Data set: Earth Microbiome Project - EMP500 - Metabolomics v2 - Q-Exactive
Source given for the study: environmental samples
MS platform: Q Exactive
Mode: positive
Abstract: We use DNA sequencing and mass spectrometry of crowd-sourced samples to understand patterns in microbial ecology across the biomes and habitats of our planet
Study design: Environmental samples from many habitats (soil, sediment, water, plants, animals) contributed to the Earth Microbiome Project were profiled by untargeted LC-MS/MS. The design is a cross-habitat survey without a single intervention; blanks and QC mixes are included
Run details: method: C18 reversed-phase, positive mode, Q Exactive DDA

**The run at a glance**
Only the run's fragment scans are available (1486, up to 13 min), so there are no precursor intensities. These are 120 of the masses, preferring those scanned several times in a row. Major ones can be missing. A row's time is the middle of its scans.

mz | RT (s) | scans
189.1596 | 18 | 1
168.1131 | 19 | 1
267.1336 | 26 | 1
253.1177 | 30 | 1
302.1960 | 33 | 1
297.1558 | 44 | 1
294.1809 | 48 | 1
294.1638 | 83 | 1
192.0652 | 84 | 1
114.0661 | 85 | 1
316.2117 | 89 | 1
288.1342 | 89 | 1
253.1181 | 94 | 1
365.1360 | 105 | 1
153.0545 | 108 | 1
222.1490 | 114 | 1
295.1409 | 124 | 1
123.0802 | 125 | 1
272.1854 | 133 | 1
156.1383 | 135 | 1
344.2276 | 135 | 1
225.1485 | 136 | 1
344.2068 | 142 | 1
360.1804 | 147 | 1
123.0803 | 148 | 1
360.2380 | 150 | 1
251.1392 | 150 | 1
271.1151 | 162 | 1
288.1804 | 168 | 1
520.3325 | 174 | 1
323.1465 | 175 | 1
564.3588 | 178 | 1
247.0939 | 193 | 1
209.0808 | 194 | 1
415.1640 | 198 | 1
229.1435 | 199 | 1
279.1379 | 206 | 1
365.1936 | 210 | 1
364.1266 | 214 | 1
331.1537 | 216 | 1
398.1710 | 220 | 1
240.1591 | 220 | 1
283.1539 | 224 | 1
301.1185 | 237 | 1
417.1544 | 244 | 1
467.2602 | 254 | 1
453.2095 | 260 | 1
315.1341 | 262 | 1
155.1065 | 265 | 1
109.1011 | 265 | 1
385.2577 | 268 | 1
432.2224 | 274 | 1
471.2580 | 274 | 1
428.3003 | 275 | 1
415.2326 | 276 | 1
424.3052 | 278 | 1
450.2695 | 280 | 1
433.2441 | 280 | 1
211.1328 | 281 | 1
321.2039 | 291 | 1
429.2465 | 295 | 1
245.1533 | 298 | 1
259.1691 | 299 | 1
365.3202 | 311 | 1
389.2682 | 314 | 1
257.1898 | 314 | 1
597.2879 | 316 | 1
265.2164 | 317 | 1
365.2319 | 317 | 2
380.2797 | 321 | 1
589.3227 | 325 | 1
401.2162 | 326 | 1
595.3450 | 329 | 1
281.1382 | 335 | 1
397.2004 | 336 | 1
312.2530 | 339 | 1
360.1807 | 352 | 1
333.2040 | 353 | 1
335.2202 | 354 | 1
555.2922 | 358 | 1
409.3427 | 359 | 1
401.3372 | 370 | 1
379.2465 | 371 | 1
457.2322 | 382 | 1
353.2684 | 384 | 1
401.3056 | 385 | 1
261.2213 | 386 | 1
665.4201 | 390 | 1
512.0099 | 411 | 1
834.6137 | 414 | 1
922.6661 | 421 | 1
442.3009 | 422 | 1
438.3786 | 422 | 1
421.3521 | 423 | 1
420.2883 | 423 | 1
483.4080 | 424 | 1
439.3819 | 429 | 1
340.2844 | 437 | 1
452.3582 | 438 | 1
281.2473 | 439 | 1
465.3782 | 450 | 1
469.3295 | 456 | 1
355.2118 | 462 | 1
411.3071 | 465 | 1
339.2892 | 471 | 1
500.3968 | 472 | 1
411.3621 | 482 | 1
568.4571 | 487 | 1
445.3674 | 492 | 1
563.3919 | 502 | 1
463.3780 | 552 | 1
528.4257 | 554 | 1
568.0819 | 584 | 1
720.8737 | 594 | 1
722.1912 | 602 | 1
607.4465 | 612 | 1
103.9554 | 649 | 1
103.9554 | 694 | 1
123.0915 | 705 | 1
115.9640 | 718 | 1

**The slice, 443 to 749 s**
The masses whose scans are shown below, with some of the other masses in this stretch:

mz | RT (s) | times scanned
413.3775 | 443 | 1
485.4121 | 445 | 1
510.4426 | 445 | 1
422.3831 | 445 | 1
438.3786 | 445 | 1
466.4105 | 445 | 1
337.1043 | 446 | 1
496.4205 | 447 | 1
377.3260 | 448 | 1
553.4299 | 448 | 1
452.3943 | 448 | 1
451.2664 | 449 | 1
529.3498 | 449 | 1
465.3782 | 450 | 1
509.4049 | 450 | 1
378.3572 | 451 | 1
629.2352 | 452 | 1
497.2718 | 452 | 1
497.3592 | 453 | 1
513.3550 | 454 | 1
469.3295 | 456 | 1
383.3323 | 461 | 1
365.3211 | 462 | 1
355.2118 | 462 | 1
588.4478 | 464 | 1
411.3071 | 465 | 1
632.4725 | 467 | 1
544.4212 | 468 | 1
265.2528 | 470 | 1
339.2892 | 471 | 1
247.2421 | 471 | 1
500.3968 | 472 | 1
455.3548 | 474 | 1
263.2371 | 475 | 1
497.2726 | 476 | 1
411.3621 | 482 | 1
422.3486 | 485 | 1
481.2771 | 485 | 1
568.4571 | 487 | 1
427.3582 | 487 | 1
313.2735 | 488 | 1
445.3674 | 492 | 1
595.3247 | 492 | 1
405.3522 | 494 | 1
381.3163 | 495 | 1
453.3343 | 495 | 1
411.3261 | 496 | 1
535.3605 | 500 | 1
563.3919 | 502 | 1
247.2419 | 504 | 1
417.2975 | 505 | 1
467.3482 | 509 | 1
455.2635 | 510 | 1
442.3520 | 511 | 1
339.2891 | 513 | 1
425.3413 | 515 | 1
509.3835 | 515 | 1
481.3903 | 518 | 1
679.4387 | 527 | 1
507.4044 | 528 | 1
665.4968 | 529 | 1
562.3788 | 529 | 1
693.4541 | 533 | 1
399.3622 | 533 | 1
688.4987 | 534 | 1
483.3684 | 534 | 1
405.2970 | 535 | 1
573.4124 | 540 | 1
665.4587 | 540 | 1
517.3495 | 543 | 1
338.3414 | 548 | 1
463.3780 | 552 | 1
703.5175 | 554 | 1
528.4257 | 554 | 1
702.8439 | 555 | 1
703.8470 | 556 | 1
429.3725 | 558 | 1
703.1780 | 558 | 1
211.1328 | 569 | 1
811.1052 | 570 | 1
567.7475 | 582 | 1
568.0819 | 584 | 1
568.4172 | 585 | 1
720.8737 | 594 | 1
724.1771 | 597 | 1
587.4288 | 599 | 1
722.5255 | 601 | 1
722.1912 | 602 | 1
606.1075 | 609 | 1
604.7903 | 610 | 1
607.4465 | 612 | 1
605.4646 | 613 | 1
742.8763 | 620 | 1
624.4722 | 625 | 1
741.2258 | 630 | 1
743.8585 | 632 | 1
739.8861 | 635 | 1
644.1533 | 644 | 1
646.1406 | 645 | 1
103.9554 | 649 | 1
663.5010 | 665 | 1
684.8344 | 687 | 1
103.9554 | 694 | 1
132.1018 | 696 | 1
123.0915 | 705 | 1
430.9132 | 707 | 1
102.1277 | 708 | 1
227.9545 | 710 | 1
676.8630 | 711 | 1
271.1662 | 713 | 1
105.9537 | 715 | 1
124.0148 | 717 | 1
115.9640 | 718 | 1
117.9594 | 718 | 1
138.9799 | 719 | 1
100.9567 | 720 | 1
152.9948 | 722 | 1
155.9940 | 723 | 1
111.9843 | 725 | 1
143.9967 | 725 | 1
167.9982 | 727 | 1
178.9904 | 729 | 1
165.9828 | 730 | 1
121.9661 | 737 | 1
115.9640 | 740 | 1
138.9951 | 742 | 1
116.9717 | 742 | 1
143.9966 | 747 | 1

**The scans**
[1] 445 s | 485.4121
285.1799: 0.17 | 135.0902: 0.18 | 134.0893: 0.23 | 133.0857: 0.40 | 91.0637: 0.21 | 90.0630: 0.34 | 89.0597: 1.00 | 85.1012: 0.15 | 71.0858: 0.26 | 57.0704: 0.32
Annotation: Fragments with one fitting formula: 133.0857 C6H13O3+, 89.0597 C4H9O2+, 85.1012 C6H13+, 71.0858 C5H11+.

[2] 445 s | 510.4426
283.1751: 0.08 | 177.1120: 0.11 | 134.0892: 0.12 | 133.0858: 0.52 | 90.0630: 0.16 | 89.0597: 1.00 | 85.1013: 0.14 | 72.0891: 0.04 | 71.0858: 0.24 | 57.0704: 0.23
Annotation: Fragments with one fitting formula: 133.0858 C6H13O3+, 89.0597 C4H9O2+, 85.1013 C6H13+, 71.0858 C5H11+, 57.0704 C4H9+.

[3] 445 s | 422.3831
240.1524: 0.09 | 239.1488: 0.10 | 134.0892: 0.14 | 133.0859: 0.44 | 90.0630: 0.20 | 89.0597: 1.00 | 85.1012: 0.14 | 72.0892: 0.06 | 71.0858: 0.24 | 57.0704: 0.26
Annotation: Tentatively 2-[2-[2-(2-pentadecoxyethoxy)ethoxy]ethoxy]ethanol, CCCCCCCCCCCCCCCOCCOCCOCCOCCO or a related isomer (C23H48O5, [M+NH4]+).
Assigned peaks:
- 57.0704 C4H9+
- 71.0858 C5H11+
- 85.1012 C6H13+

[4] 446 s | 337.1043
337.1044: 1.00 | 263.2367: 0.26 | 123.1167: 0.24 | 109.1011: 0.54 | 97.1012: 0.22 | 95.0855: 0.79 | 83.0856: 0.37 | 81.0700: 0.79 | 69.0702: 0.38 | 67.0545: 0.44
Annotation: Likely formula C18H18O5 ([M+Na]+, ion C18H18NaO5+).
Assigned peaks:
- 67.0545 C5H7+
- 69.0702 C5H9+
- 81.0700 C6H9+
- 83.0856 C6H11+
- 95.0855 C7H11+
- 97.1012 C7H13+
- 109.1011 C8H13+
- 337.1044 C18H18NaO5+ (precursor)

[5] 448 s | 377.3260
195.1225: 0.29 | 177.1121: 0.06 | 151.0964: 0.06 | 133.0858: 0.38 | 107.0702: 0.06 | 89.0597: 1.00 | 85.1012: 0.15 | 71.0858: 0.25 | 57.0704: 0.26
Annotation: Tentatively 2-[2-[2-(2-tridecoxyethoxy)ethoxy]ethoxy]ethanol, CCCCCCCCCCCCCOCCOCCOCCOCCO or a related isomer (C21H44O5, [M+H]+). Class: Organooxygen compounds.
Assigned peaks:
- 57.0704 C4H9+
- 71.0858 C5H11+
- 85.1012 C6H13+
- 107.0702 C4H11O3+
- 151.0964 C6H15O4+
- 195.1225 C8H19O5+

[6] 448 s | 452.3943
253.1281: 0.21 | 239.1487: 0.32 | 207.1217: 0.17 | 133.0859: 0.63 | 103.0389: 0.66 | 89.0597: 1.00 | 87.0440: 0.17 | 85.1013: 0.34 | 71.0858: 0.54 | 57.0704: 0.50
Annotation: Likely formula C24H50O6 ([M+NH4]+, ion C24H54NO6+).
Assigned peaks:
- 57.0704 C4H9+
- 71.0858 C5H11+
- 85.1013 C6H13+
- 87.0440 C4H7O2+
- 103.0389 C4H7O3+
- 207.1217 C9H19O5+
- 239.1487 C10H23O6+
Ranked candidates for C24H50O6 [M+NH4]+:
- CCCCCCCCCCCCCCOCCOCCOCCOCCOCCO: 0.49
- not listed: 0.51

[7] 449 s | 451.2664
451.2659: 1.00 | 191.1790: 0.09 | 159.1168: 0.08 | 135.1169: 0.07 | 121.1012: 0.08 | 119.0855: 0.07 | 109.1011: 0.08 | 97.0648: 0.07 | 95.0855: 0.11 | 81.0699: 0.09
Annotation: Ranked ion formulas (unconfirmed): C23H40NaO7+, score 0.20. Fragments with one fitting formula: 159.1168 C12H15+, 135.1169 C10H15+, 121.1012 C9H13+, 119.0855 C9H11+, 109.1011 C8H13+, 97.0648 C6H9O+, 95.0855 C7H11+, 81.0699 C6H9+.

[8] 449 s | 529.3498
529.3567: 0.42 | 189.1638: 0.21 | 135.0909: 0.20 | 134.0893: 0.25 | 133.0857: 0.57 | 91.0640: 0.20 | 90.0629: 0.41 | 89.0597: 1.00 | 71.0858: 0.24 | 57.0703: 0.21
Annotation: Best ion formula, uncertain: C30H50NaO6+. This ion alone may not settle the call.
Assigned peaks:
- 57.0703 C4H9+
- 71.0858 C5H11+
- 189.1638 C14H21+

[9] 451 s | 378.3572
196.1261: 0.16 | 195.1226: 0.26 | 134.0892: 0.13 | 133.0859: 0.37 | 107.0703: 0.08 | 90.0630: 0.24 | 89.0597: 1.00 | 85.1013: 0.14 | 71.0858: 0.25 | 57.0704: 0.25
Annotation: Best ion formula, uncertain: C21H48NO4+.
Assigned peaks:
- 57.0704 C4H9+
- 71.0858 C5H11+
- 85.1013 C6H13+
- 107.0703 C4H11O3+
Ranked candidates for C21H44O4 [M+NH4]+:
- 2-[2-(2-pentadecoxyethoxy)ethoxy]ethanol, CCCCCCCCCCCCCCCOCCOCCOCCO: 0.47
- not listed: 0.53

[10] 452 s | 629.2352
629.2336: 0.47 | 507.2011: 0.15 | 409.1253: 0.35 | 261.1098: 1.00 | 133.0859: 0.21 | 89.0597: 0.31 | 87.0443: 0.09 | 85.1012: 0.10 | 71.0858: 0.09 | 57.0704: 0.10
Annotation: Likely formula C34H38O10 ([M+Na]+, ion C34H38NaO10+).
Assigned peaks:
- 57.0704 C4H9+
- 71.0858 C5H11+
- 85.1012 C6H13+
- 87.0443 C4H7O2+
- 261.1098 C13H18NaO4+
- 409.1253 C21H22NaO7+
- 507.2011 C29H31O8+
- 629.2336 C34H38NaO10+ (precursor)

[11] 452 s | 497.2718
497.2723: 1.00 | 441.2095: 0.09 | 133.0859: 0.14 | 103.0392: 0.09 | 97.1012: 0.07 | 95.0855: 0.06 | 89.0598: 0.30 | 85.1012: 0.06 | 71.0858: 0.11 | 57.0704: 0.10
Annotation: Likely formula C24H42O9 ([M+Na]+, ion C24H42NaO9+). This scan alone may not settle the call.
Assigned peaks:
- 57.0704 C4H9+
- 71.0858 C5H11+
- 85.1012 C6H13+
- 89.0598 C4H9O2+
- 95.0855 C7H11+
- 97.1012 C7H13+
- 103.0392 C4H7O3+
- 133.0859 C6H13O3+
- 441.2095 C20H34NaO9+ (loss of C4H8)
- 497.2723 C24H42NaO9+ (precursor)

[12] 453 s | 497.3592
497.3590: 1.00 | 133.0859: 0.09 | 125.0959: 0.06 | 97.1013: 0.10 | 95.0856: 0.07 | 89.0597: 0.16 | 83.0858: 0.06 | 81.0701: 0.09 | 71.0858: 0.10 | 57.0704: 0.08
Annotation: Best ion formula, uncertain: C30H50NaO4+. This ion alone may not settle the call.
Assigned peaks:
- 57.0704 C4H9+
- 71.0858 C5H11+
- 81.0701 C6H9+
- 83.0858 C6H11+
- 95.0856 C7H11+
- 97.1013 C7H13+
- 125.0959 C8H13O+
- 497.3590 C30H50NaO4+ (precursor)

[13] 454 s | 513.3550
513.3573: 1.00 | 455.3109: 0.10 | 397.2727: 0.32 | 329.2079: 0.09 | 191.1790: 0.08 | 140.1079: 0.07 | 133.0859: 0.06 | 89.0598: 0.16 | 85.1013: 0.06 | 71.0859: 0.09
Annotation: Best ion formula, uncertain: C30H50NaO5+. This scan alone may not settle the call.
Assigned peaks:
- 71.0859 C5H11+
- 85.1013 C6H13+
- 191.1790 C14H23+
- 329.2079 C19H30NaO3+
- 513.3573 C30H50NaO5+ (precursor)

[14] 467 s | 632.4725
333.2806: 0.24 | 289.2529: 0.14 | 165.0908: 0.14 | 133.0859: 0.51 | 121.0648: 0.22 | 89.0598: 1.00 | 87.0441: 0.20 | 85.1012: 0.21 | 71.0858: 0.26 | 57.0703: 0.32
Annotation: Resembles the [M+NH4]+ spectrum of Nonoxynol-9 (CCCCCCCCCc1ccc(OCCOCCOCCOCCOCCOCCOCCOCCOCCO)cc1, m/z 634.4525); the precursor differs by +CH2 -O. 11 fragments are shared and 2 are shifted. Ion C34H66NO9+, neutral C34H62O9. The scaffold is a hypothesis.
Assigned peaks:
- 57.0703 C4H9+
- 71.0858 C5H11+
- 85.1012 C6H13+
- 87.0441 C4H7O2+
- 121.0648 C8H9O+
- 165.0908 C10H13O2+
- 289.2529 C20H33O+

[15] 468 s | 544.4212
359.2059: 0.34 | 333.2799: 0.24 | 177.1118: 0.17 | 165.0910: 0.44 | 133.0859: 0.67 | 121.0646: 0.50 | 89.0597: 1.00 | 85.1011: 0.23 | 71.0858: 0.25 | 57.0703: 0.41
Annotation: Likely formula C30H54O7 ([M+NH4]+, ion C30H58NO7+).
Assigned peaks:
- 57.0703 C4H9+
- 71.0858 C5H11+
- 85.1011 C6H13+
- 121.0646 C8H9O+
- 165.0910 C10H13O2+
- 359.2059 C18H31O7+

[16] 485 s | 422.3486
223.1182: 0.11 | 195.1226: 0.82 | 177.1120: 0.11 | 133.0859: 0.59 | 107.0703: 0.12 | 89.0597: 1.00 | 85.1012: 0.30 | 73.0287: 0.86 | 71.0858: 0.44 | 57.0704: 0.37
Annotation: Likely formula C22H44O6 ([M+NH4]+, ion C22H48NO6+).
Assigned peaks:
- 57.0704 C4H9+
- 71.0858 C5H11+
- 73.0287 C3H5O2+
- 85.1012 C6H13+
- 107.0703 C4H11O3+
- 195.1226 C8H19O5+
- 223.1182 C9H19O6+
Ranked candidates for C22H44O6 [M+NH4]+:
- CCCCCCCCCCCCCOCCOCCOCCOCCOC=O (in silico): 0.20
- not listed: 0.80

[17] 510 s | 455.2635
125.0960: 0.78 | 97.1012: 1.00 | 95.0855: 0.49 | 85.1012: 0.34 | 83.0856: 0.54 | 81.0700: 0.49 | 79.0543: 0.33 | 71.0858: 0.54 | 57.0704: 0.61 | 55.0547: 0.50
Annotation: Best ion formula, uncertain: C24H39O8+.
Assigned peaks:
- 55.0547 C4H7+
- 57.0704 C4H9+
- 71.0858 C5H11+
- 79.0543 C6H7+
- 81.0700 C6H9+
- 83.0856 C6H11+
- 85.1012 C6H13+
- 95.0855 C7H11+
- 97.1012 C7H13+
- 125.0960 C8H13O+

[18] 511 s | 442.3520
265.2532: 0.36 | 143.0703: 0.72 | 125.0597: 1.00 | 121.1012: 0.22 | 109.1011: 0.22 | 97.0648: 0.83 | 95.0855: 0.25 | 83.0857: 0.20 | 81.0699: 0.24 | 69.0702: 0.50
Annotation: Likely formula C25H44O5 ([M+NH4]+, ion C25H48NO5+).
Assigned peaks:
- 69.0702 C5H9+
- 81.0699 C6H9+
- 83.0857 C6H11+
- 95.0855 C7H11+
- 97.0648 C6H9O+
- 109.1011 C8H13+
- 121.1012 C9H13+
- 125.0597 C7H9O2+
- 143.0703 C7H11O3+
- 265.2532 C18H33O+

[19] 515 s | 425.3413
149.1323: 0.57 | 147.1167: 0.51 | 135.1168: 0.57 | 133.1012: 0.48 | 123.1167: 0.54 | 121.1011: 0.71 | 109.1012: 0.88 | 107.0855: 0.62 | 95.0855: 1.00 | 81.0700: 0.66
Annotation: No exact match. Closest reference: Beta-Boswellic acid, CC1CCC2(C)CCC3(C)C(=CCC4C5(C)CCC(O)C(C)(C(=O)O)C5CCC43C)C2C1C ([M+H-H2O]+ 439.3571), shifted by -14.0157 (-CH2). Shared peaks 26, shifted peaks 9. That gives C29H45O2+. The scaffold is a hypothesis.
Assigned peaks:
- 81.0700 C6H9+
- 95.0855 C7H11+
- 107.0855 C8H11+
- 109.1012 C8H13+
- 121.1011 C9H13+
- 123.1167 C9H15+
- 133.1012 C10H13+
- 135.1168 C10H15+
- 147.1167 C11H15+
- 149.1323 C11H17+

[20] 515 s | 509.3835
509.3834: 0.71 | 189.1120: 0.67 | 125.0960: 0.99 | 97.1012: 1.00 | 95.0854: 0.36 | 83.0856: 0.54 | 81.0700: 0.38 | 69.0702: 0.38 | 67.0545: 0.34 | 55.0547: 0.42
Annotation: Best ion formula, uncertain: C30H53O6+.
Assigned peaks:
- 55.0547 C4H7+
- 67.0545 C5H7+
- 69.0702 C5H9+
- 81.0700 C6H9+
- 83.0856 C6H11+
- 95.0854 C7H11+
- 97.1012 C7H13+
- 125.0960 C8H13O+
- 189.1120 C9H17O4+
- 509.3834 C30H53O6+ (precursor)

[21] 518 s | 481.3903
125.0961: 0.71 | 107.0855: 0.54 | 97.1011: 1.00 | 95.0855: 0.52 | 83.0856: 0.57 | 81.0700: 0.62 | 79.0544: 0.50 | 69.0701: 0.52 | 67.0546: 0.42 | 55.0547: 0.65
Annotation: The ion is C29H53O5+. Class: Glycerolipids.
Assigned peaks:
- 55.0547 C4H7+
- 67.0546 C5H7+
- 69.0701 C5H9+
- 79.0544 C6H7+
- 81.0700 C6H9+
- 83.0856 C6H11+
- 95.0855 C7H11+
- 97.1011 C7H13+
- 107.0855 C8H11+
- 125.0961 C8H13O+

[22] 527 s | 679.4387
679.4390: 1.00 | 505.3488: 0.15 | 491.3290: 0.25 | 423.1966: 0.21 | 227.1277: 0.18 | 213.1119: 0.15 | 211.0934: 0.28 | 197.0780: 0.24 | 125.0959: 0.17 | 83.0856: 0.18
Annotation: Best ion formula, uncertain: C36H64NaO10+.
Assigned peaks:
- 83.0856 C6H11+
- 125.0959 C8H13O+
- 197.0780 C8H14NaO4+
- 211.0934 C9H16NaO4+
- 213.1119 C11H17O4+
- 227.1277 C12H19O4+
- 505.3488 C28H50NaO6+
- 679.4390 C36H64NaO10+ (precursor)

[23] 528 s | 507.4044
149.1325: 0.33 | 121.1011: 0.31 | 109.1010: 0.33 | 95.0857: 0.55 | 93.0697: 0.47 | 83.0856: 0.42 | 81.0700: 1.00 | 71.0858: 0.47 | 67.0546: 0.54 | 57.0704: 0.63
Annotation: Best ion formula, uncertain: C31H55O5+.
Assigned peaks:
- 57.0704 C4H9+
- 67.0546 C5H7+
- 71.0858 C5H11+
- 81.0700 C6H9+
- 83.0856 C6H11+
- 93.0697 C7H9+
- 95.0857 C7H11+
- 109.1010 C8H13+
- 121.1011 C9H13+
- 149.1325 C11H17+

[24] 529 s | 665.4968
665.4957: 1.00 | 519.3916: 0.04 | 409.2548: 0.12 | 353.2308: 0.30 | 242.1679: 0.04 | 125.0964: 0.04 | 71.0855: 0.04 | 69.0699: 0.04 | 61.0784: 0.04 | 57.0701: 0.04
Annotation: Best ion formula, uncertain: C37H70NaO8+. This scan alone may not settle the call.
Assigned peaks:
- 57.0701 C4H9+
- 69.0699 C5H9+
- 71.0855 C5H11+
- 125.0964 C8H13O+
- 353.2308 C18H34NaO5+
- 409.2548 C21H38NaO6+
- 665.4957 C37H70NaO8+ (precursor)

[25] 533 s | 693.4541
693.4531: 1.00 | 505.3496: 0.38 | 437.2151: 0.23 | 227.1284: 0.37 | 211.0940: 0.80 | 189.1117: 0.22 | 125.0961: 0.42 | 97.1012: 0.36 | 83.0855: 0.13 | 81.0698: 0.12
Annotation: Best ion formula, uncertain: C37H66NaO10+.
Assigned peaks:
- 81.0698 C6H9+
- 83.0855 C6H11+
- 97.1012 C7H13+
- 125.0961 C8H13O+
- 189.1117 C9H17O4+
- 211.0940 C9H16NaO4+
- 227.1284 C12H19O4+
- 437.2151 C21H34NaO8+
- 505.3496 C28H50NaO6+
- 693.4531 C37H66NaO10+ (precursor)

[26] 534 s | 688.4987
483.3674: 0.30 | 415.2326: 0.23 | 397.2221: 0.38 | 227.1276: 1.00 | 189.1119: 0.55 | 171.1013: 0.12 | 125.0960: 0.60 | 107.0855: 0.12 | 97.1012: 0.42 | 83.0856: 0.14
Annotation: Best ion formula, uncertain: C37H70NO10+.
Assigned peaks:
- 83.0856 C6H11+
- 97.1012 C7H13+
- 107.0855 C8H11+
- 125.0960 C8H13O+
- 171.1013 C9H15O3+
- 189.1119 C9H17O4+
- 227.1276 C12H19O4+
- 415.2326 C21H35O8+
- 483.3674 C28H51O6+

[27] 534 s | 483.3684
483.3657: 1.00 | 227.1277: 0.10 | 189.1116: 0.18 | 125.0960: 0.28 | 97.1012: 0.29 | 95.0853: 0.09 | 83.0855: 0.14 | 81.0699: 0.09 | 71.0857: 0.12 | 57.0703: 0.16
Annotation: Best ion formula, uncertain: C28H51O6+. This ion alone may not settle the call.
Assigned peaks:
- 57.0703 C4H9+
- 71.0857 C5H11+
- 81.0699 C6H9+
- 83.0855 C6H11+
- 95.0853 C7H11+
- 97.1012 C7H13+
- 125.0960 C8H13O+
- 189.1116 C9H17O4+
- 227.1277 C12H19O4+
- 483.3657 C28H51O6+ (precursor)

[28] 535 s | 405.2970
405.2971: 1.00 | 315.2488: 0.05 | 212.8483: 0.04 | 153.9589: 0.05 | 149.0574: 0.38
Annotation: Best ion formula, uncertain: C23H42NaO4+. This ion alone may not settle the call.
Assigned peaks:
- 149.0574 C7H10NaO2+
- 405.2971 C23H42NaO4+ (precursor)

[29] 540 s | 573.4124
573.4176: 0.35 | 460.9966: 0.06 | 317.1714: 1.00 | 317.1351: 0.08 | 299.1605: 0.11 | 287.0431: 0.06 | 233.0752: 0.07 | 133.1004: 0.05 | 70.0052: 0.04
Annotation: Best ion formula, uncertain: C33H58NaO6+. This scan alone may not settle the call.
Assigned peaks:
- 133.1004 C10H13+
- 317.1351 C16H22NaO5+
- 317.1714 C17H26NaO4+
- 573.4176 C33H58NaO6+ (precursor)

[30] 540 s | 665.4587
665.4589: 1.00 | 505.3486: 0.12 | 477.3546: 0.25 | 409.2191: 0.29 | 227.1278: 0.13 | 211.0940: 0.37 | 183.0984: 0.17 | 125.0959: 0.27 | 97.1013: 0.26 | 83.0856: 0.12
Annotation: Best ion formula, uncertain: C36H66NaO9+.
Assigned peaks:
- 83.0856 C6H11+
- 97.1013 C7H13+
- 125.0959 C8H13O+
- 183.0984 C8H16NaO3+
- 211.0940 C9H16NaO4+
- 227.1278 C12H19O4+
- 409.2191 C20H34NaO7+
- 477.3546 C27H50NaO5+
- 505.3486 C28H50NaO6+
- 665.4589 C36H66NaO9+ (precursor)

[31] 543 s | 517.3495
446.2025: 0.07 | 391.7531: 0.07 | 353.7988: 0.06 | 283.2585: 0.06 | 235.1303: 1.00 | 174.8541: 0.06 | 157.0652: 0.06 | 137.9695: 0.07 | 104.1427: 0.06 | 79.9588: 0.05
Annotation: Best ion formula, uncertain: C29H50NaO6+. This scan alone may not settle the call.
Assigned peaks:
- 157.0652 C11H9O+
- 235.1303 C12H20NaO3+

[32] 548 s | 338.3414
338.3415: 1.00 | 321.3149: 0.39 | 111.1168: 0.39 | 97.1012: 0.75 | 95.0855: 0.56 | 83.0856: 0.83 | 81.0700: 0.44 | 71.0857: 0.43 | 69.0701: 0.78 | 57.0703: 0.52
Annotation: Likely formula C22H43NO ([M+H]+, ion C22H44NO+). Class: Fatty Acyls.
Assigned peaks:
- 57.0703 C4H9+
- 69.0701 C5H9+
- 71.0857 C5H11+
- 81.0700 C6H9+
- 83.0856 C6H11+
- 95.0855 C7H11+
- 97.1012 C7H13+
- 111.1168 C8H15+
- 321.3149 C22H41O+ (loss of NH3)
- 338.3415 C22H44NO+ (precursor)

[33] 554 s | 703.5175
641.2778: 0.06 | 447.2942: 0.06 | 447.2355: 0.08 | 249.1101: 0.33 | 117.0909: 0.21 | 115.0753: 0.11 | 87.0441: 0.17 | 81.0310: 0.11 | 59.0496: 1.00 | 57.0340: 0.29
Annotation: Fragments with one fitting formula: 117.0909 C6H13O2+, 115.0753 C6H11O2+, 87.0441 C4H7O2+, 59.0496 C3H7O+, 57.0340 C3H5O+.

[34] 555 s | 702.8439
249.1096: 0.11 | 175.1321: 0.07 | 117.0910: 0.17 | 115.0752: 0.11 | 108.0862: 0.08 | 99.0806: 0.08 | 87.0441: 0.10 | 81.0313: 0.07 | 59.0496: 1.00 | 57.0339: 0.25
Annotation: Fragments with one fitting formula: 117.0910 C6H13O2+, 115.0752 C6H11O2+, 99.0806 C6H11O+, 87.0441 C4H7O2+, 59.0496 C3H7O+, 57.0339 C3H5O+.

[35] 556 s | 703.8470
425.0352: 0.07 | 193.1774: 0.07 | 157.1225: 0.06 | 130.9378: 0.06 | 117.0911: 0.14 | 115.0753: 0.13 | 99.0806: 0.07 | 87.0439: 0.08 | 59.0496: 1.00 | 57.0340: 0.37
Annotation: Fragments with one fitting formula: 157.1225 C9H17O2+, 117.0911 C6H13O2+, 115.0753 C6H11O2+, 99.0806 C6H11O+, 87.0439 C4H7O2+, 59.0496 C3H7O+, 57.0340 C3H5O+.

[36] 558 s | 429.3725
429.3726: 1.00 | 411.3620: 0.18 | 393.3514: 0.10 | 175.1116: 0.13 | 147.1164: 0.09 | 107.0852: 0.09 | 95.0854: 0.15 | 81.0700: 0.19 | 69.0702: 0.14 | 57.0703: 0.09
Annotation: Tentatively CCC(CCC(C)C1CCC2C3C(=O)C=C4CC(O)CCC4(C)C3CCC12C)C(C)C or a related isomer (C29H48O2, [M+H]+). Class: Steroids and steroid derivatives.
Assigned peaks:
- 57.0703 C4H9+
- 69.0702 C5H9+
- 81.0700 C6H9+
- 95.0854 C7H11+
- 107.0852 C8H11+
- 147.1164 C11H15+
- 175.1116 C12H15O+
- 393.3514 C29H45+ (loss of 2 H2O)
- 411.3620 C29H47O+ (loss of H2O)
- 429.3726 C29H49O2+ (precursor)
Ranked candidates for C29H48O2 [M+H]+:
- CCC(CCC(C)C1CCC2C3C(=O)C=C4CC(O)CCC4(C)C3CCC12C)C(C)C: 0.39
- Stigmastane-3,6-dione, CCC(CCC(C)C1CCC2C3CC(=O)C4CC(=O)CCC4(C)C3CCC12C)C(C)C: 0.08
- CCC(CCC(C)C1CCC2C3C(C=O)=C4CC(O)CCC4(C)C3CCC12C)C(C)C: 0.04
- CCC(CCC(C)C1CCC2C3C(=O)C(=O)C4CCCCC4(C)C3CCC12C)C(C)C: 0.03
- not listed: 0.46

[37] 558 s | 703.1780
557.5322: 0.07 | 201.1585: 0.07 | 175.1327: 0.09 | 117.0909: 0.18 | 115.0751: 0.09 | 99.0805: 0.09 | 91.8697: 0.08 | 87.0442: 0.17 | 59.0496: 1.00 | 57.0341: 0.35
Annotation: Fragments with one fitting formula: 117.0909 C6H13O2+, 115.0751 C6H11O2+, 99.0805 C6H11O+, 87.0442 C4H7O2+, 59.0496 C3H7O+.

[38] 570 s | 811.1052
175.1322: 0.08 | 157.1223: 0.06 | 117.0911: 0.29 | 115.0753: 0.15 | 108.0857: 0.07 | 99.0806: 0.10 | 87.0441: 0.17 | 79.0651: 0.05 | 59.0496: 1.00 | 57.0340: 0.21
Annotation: Fragments with one fitting formula: 157.1223 C9H17O2+, 117.0911 C6H13O2+, 115.0753 C6H11O2+, 99.0806 C6H11O+, 87.0441 C4H7O2+, 59.0496 C3H7O+.

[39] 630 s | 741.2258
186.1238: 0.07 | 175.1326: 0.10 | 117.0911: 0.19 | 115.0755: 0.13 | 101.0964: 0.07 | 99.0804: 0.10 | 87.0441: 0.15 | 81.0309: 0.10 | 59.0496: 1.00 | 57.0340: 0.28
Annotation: Fragments with one fitting formula: 117.0911 C6H13O2+, 115.0755 C6H11O2+, 101.0964 C6H13O+, 99.0804 C6H11O+, 87.0441 C4H7O2+.

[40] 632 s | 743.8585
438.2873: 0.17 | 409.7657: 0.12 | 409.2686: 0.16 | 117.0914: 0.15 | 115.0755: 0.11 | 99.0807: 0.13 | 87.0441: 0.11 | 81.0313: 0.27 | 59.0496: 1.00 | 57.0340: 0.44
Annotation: Fragments with one fitting formula: 117.0914 C6H13O2+, 115.0755 C6H11O2+, 99.0807 C6H11O+, 87.0441 C4H7O2+, 59.0496 C3H7O+, 57.0340 C3H5O+.

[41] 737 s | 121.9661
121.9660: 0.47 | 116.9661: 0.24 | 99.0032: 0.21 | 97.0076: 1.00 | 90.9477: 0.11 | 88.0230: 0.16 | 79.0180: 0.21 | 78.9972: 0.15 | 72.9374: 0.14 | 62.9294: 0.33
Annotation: Reads as inorganic or metal-containing ion. This scan alone may not settle the call.

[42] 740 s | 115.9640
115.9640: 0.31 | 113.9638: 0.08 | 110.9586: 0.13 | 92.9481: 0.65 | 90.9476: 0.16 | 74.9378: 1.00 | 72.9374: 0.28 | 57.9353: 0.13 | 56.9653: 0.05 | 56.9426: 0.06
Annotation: Reads as inorganic or metal-containing ion.

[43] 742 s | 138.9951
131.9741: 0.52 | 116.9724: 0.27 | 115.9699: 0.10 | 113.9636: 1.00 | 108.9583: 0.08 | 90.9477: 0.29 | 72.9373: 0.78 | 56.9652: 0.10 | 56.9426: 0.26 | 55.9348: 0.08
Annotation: Reads as inorganic or metal-containing ion.

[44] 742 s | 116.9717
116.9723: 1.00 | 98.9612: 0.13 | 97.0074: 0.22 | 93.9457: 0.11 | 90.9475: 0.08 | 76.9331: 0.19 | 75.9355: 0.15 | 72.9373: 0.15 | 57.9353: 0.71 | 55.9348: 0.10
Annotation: Reads as inorganic or metal-containing ion.

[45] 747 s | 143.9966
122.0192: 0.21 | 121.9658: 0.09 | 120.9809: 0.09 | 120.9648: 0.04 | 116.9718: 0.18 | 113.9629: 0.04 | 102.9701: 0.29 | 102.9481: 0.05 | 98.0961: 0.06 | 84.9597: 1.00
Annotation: Reads as inorganic or metal-containing ion.

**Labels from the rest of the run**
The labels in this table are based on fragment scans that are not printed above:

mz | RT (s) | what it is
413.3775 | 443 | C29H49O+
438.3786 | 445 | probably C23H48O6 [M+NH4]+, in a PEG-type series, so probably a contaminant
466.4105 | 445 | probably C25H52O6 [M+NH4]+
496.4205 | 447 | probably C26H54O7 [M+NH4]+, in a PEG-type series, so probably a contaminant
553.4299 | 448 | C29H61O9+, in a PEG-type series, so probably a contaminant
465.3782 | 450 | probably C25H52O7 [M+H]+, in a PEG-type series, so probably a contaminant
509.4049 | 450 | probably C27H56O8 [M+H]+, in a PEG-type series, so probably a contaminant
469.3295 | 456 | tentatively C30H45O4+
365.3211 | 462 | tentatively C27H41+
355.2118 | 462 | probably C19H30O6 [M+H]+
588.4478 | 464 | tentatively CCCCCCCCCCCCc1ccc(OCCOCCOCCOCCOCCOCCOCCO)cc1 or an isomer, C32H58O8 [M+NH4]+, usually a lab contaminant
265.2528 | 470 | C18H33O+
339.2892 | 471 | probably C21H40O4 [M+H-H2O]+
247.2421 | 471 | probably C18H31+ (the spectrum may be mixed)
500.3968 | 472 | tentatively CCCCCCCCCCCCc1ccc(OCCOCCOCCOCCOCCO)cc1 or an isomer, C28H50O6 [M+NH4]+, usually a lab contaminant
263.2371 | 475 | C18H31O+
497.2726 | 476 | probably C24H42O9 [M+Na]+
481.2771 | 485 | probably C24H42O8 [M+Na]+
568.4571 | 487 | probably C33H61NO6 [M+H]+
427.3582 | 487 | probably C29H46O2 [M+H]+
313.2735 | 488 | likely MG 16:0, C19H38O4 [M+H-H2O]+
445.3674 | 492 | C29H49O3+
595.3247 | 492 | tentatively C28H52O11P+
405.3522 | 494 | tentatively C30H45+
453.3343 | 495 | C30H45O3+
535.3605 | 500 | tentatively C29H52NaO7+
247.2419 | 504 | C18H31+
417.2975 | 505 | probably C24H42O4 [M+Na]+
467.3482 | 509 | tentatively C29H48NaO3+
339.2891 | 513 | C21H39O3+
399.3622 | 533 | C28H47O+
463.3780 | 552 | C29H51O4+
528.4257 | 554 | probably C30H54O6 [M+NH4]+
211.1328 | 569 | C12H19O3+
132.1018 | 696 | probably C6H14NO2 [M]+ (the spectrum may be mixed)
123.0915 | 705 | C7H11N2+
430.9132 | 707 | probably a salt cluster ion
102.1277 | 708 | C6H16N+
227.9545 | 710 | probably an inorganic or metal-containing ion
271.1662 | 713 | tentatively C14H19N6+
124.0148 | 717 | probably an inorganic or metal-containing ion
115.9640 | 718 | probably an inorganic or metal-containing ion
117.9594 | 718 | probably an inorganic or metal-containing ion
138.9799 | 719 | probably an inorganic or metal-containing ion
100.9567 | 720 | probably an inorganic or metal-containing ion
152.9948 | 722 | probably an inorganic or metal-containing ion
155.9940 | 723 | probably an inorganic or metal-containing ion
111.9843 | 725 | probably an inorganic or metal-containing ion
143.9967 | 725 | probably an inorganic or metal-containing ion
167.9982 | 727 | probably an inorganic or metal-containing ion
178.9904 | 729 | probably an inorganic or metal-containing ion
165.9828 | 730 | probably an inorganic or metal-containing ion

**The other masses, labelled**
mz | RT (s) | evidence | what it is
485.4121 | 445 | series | likely an ethoxylated polymer, one of a series with steps of C2H4O
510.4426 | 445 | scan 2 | unknown
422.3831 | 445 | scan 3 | tentatively 2-[2-[2-(2-pentadecoxyethoxy)ethoxy]ethoxy]ethanol or an isomer, C23H48O5 [M+NH4]+, usually a lab contaminant
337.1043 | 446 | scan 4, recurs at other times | probably C18H18O5 [M+Na]+ (perhaps background, or a peak's tail)
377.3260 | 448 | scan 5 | tentatively 2-[2-[2-(2-tridecoxyethoxy)ethoxy]ethoxy]ethanol or an isomer, C21H44O5 [M+H]+, usually a lab contaminant
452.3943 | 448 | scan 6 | probably C24H50O6 [M+NH4]+, in a PEG-type series, so probably a contaminant
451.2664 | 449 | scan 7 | unknown
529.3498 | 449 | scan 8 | tentatively C30H50NaO6+
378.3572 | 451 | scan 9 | tentatively C21H48NO4+
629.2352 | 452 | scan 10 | probably C34H38O10 [M+Na]+
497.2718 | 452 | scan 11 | probably C24H42O9 [M+Na]+
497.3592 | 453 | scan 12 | tentatively C30H50NaO4+
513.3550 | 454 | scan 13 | tentatively C30H50NaO5+
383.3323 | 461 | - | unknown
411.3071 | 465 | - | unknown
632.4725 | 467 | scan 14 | probably C34H62O9 [M+NH4]+
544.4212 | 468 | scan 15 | probably C30H54O7 [M+NH4]+
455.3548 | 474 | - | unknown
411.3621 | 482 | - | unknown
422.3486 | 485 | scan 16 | probably C22H44O6 [M+NH4]+
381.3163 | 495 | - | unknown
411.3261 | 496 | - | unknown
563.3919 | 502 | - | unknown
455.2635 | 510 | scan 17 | tentatively C24H39O8+
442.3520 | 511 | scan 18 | probably C25H44O5 [M+NH4]+
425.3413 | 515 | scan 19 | C29H45O2+
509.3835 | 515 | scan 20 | tentatively C30H53O6+
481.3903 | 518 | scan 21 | C29H53O5+
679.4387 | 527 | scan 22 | tentatively C36H64NaO10+
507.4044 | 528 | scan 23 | tentatively C31H55O5+
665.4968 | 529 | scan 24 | tentatively C37H70NaO8+
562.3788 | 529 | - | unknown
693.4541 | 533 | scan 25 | tentatively C37H66NaO10+
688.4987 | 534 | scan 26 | tentatively C37H70NO10+
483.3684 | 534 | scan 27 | tentatively C28H51O6+
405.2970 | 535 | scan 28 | tentatively C23H42NaO4+
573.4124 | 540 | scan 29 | tentatively C33H58NaO6+
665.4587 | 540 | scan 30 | tentatively C36H66NaO9+
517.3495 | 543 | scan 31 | tentatively C29H50NaO6+
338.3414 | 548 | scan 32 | probably C22H43NO [M+H]+
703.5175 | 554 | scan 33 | unknown
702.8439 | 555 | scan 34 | unknown
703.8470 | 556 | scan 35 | unknown
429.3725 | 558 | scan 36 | tentatively CCC(CCC(C)C1CCC2C3C(=O)C=C4CC(O)CCC4(C)C3CCC12C)C(C)C or an isomer, C29H48O2 [M+H]+
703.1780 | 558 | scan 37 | unknown
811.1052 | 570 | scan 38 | unknown
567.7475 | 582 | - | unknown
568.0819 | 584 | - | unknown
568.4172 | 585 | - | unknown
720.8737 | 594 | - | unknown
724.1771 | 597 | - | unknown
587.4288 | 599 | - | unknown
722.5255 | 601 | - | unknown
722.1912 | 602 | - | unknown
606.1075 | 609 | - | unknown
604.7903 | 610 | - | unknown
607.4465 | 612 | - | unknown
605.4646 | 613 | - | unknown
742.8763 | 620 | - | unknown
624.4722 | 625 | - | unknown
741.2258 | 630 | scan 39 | unknown
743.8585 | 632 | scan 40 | unknown
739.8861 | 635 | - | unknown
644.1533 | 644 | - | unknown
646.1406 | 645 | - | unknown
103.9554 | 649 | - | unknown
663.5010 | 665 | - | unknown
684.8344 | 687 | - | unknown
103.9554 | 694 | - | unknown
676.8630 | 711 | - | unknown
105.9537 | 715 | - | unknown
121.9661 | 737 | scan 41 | probably an inorganic or metal-containing ion
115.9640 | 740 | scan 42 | probably an inorganic or metal-containing ion
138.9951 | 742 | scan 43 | probably an inorganic or metal-containing ion
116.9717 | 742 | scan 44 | probably an inorganic or metal-containing ion
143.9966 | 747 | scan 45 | probably an inorganic or metal-containing ion